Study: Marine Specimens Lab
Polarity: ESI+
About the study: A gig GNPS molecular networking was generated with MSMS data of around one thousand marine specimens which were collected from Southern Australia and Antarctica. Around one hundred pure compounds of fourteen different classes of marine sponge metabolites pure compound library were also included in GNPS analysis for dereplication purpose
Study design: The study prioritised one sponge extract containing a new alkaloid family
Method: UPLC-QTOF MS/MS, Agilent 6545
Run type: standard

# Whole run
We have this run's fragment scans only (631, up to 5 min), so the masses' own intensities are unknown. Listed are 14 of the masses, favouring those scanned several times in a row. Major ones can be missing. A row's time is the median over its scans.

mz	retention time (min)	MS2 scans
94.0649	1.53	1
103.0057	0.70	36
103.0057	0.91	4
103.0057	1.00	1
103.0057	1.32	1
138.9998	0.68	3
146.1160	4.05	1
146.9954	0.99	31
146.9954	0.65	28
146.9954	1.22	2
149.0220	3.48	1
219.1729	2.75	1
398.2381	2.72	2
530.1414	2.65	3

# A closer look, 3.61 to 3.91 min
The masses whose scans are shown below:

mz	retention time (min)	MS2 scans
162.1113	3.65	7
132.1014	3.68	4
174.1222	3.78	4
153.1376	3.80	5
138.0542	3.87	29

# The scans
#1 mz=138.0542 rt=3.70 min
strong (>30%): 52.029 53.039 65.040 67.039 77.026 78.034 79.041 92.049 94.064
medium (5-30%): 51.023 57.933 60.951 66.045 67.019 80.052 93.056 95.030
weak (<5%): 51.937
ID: The ion is C7H8NO2+. Class: Pyridines and derivatives.
Peak formulas, by exact mass:
- 51.023 C4H3+ (C3H5NO2 lost)
- 53.039 C4H5+ (C3H3NO2 lost)
- 65.040 C5H5+ (C2H3NO2 lost)
- 67.019 C4H3O+ (C3H5NO lost)
- 78.034 C5H4N+ (C2H4O2 lost)
- 92.049 C6H6N+ (CH2O2 lost)
- 94.064 C6H8N+ (CO2 lost)

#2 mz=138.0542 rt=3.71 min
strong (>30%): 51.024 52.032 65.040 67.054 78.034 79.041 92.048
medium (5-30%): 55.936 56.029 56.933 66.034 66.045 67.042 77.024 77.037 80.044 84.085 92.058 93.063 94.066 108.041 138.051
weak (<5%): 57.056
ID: The ion is C7H8NO2+. Class: Pyridines and derivatives.
Peak formulas, by exact mass:
- 51.024 C4H3+ (C3H5NO2 lost)
- 65.040 C5H5+ (C2H3NO2 lost)
- 66.034 C4H4N+ (C3H4O2 lost)
- 67.054 C5H7+ (C2HNO2 lost)
- 77.037 C6H5+ (CH3NO2 lost)
- 78.034 C5H4N+ (C2H4O2 lost)
- 94.066 C6H8N+ (CO2 lost)

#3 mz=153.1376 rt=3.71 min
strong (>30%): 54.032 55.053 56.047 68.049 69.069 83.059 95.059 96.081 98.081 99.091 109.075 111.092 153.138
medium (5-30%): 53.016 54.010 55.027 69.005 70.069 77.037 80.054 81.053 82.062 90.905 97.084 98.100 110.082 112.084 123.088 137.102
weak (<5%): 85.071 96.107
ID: The ion is C9H17N2+.
Peak formulas, by exact mass:
- 55.053 C4H7+ (C5H10N2 lost)
- 68.049 C4H6N+ (C5H11N lost)
- 69.069 C5H9+ (C4H8N2 lost)
- 83.059 C4H7N2+ (C5H10 lost)
- 95.059 C5H7N2+ (C4H10 lost)
- 96.081 C6H10N+ (C3H7N lost)
- 99.091 C5H11N2+ (C4H6 lost)
- 109.075 C6H9N2+ (C3H8 lost)
- 111.092 C6H11N2+ (C3H6 lost)
- 153.138 C9H17N2+ precursor

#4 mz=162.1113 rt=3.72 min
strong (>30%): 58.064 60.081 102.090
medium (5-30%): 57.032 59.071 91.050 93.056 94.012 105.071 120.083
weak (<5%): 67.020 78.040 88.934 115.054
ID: The ion is C7H16NO3+.
Peak formulas, by exact mass:
- 57.032 C3H5O+
- 58.064 C3H8N+
- 60.081 C3H10N+
- 93.056 C3H9O3+ (C4H7N lost)
- 102.090 C5H12NO+ (C2H4O2 lost)

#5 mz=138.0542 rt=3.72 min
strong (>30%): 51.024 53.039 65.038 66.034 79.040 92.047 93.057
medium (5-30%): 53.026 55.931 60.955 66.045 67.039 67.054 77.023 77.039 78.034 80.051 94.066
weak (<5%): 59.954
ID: The ion is C7H8NO2+. Class: Pyridines and derivatives.
Peak formulas, by exact mass:
- 51.024 C4H3+ (C3H5NO2 lost)
- 53.039 C4H5+ (C3H3NO2 lost)
- 65.038 C5H5+ (C2H3NO2 lost)
- 66.034 C4H4N+ (C3H4O2 lost)
- 67.054 C5H7+ (C2HNO2 lost)
- 77.039 C6H5+ (CH3NO2 lost)
- 78.034 C5H4N+ (C2H4O2 lost)
- 94.066 C6H8N+ (CO2 lost)

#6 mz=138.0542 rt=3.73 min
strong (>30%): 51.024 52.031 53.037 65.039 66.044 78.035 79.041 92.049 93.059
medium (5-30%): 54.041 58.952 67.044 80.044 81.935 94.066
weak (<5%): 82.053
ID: The ion is C7H8NO2+. Class: Pyridines and derivatives.
Peak formulas, by exact mass:
- 53.037 C4H5+ (C3H3NO2 lost)
- 65.039 C5H5+ (C2H3NO2 lost)
- 78.035 C5H4N+ (C2H4O2 lost)
- 92.049 C6H6N+ (CH2O2 lost)
- 94.066 C6H8N+ (CO2 lost)

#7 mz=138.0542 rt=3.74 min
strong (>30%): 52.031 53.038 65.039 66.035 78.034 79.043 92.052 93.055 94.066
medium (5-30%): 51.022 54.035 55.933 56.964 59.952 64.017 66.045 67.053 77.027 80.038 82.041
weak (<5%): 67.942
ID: The ion is C7H8NO2+. Class: Pyridines and derivatives.
Peak formulas, by exact mass:
- 51.022 C4H3+ (C3H5NO2 lost)
- 53.038 C4H5+ (C3H3NO2 lost)
- 64.017 C4H2N+ (C3H6O2 lost)
- 65.039 C5H5+ (C2H3NO2 lost)
- 66.035 C4H4N+ (C3H4O2 lost)
- 67.053 C5H7+ (C2HNO2 lost)
- 78.034 C5H4N+ (C2H4O2 lost)
- 94.066 C6H8N+ (CO2 lost)

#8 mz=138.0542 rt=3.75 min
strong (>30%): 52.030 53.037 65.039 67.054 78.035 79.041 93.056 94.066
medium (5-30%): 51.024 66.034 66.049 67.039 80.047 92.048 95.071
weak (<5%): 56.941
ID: The ion is C7H8NO2+. Class: Pyridines and derivatives.
Peak formulas, by exact mass:
- 51.024 C4H3+ (C3H5NO2 lost)
- 53.037 C4H5+ (C3H3NO2 lost)
- 65.039 C5H5+ (C2H3NO2 lost)
- 66.034 C4H4N+ (C3H4O2 lost)
- 67.054 C5H7+ (C2HNO2 lost)
- 78.035 C5H4N+ (C2H4O2 lost)
- 94.066 C6H8N+ (CO2 lost)

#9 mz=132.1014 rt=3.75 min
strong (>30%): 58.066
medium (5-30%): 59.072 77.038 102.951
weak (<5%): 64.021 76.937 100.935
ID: The ion is C6H14NO2+.
Ranked candidates:
- Alanine betaine, CC(C(=O)[O-])[N+](C)(C)C as [M+H]+: 14%
- (2-methoxy-2-oxoethyl)-trimethylazanium, COC(=O)C[N+](C)(C)C as [M]+: 6%
- Beta-alanine betaine, C[N+](C)(C)CCC(=O)[O-] as [M+H]+: 5%
- (3-hydroxy-2-oxopropyl)-trimethylazanium, C[N+](C)(C)CC(=O)CO as [M]+: 3%
- other: 72%
Peak formulas, by exact mass:
- 58.066 C3H8N+ (C3H6O2 lost)

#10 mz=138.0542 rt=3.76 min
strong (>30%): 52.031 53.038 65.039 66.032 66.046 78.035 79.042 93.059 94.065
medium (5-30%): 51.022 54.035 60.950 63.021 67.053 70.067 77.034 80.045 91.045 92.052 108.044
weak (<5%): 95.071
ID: The ion is C7H8NO2+. Class: Pyridines and derivatives.
Peak formulas, by exact mass:
- 51.022 C4H3+ (C3H5NO2 lost)
- 53.038 C4H5+ (C3H3NO2 lost)
- 65.039 C5H5+ (C2H3NO2 lost)
- 66.032 C4H4N+ (C3H4O2 lost)
- 67.053 C5H7+ (C2HNO2 lost)
- 78.035 C5H4N+ (C2H4O2 lost)
- 94.065 C6H8N+ (CO2 lost)
- 108.044 C6H6NO+ (CH2O lost)

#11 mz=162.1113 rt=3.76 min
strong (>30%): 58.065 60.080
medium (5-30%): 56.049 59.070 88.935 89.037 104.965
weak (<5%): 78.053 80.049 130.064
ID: The ion is C7H16NO3+.
Peak formulas, by exact mass:
- 56.049 C3H6N+
- 58.065 C3H8N+
- 60.080 C3H10N+
- 80.049 C5H6N+

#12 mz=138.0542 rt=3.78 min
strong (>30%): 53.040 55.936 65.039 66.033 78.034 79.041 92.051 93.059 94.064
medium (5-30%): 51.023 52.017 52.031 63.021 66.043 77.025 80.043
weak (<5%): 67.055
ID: The ion is C7H8NO2+. Class: Pyridines and derivatives.
Peak formulas, by exact mass:
- 51.023 C4H3+ (C3H5NO2 lost)
- 52.017 C3H2N+ (C4H6O2 lost)
- 65.039 C5H5+ (C2H3NO2 lost)
- 66.033 C4H4N+ (C3H4O2 lost)
- 78.034 C5H4N+ (C2H4O2 lost)

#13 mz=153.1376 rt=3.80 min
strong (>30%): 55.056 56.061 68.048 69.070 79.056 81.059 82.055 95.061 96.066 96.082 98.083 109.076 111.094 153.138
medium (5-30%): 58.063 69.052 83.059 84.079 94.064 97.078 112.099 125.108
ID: The ion is C9H17N2+. Class: Azepanes.
Peak formulas, by exact mass:
- 69.070 C5H9+ (C4H8N2 lost)
- 79.056 C6H7+ (C3H10N2 lost)
- 83.059 C4H7N2+ (C5H10 lost)
- 94.064 C6H8N+ (C3H9N lost)
- 95.061 C5H7N2+ (C4H10 lost)
- 109.076 C6H9N2+ (C3H8 lost)
- 125.108 C7H13N2+ (C2H4 lost)
- 153.138 C9H17N2+ precursor

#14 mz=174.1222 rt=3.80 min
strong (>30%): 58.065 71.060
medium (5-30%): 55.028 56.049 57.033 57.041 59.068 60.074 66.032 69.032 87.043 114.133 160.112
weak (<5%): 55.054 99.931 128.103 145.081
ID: Ion formula probably C7H16N3O2+. A better scan would help confirm this.
Peak formulas, by exact mass:
- 55.028 C2H3N2+
- 55.054 C4H7+
- 56.049 C3H6N+
- 57.033 C3H5O+
- 58.065 C3H8N+
- 66.032 C4H4N+
- 69.032 C4H5O+
- 71.060 C3H7N2+
- 87.043 C4H7O2+ (C3H9N3 lost)

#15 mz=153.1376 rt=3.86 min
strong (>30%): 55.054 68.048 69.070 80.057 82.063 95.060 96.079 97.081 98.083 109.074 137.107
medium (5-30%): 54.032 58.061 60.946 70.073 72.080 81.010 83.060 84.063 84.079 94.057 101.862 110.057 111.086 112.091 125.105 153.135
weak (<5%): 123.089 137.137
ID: The ion is C9H17N2+. Much of the strong signal is not assigned to this ion.

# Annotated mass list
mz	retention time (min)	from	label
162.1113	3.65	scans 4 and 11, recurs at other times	C7H16NO3+ (perhaps background, or a peak's tail)
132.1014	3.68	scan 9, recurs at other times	C6H14NO2+ (perhaps background, or a peak's tail)
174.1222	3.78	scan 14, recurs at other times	tentatively C7H16N3O2+ (perhaps background, or a peak's tail)
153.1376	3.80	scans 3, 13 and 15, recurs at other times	C9H17N2+ (perhaps background, or a peak's tail)
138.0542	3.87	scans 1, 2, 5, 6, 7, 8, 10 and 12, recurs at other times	C7H8NO2+ (perhaps background, or a peak's tail)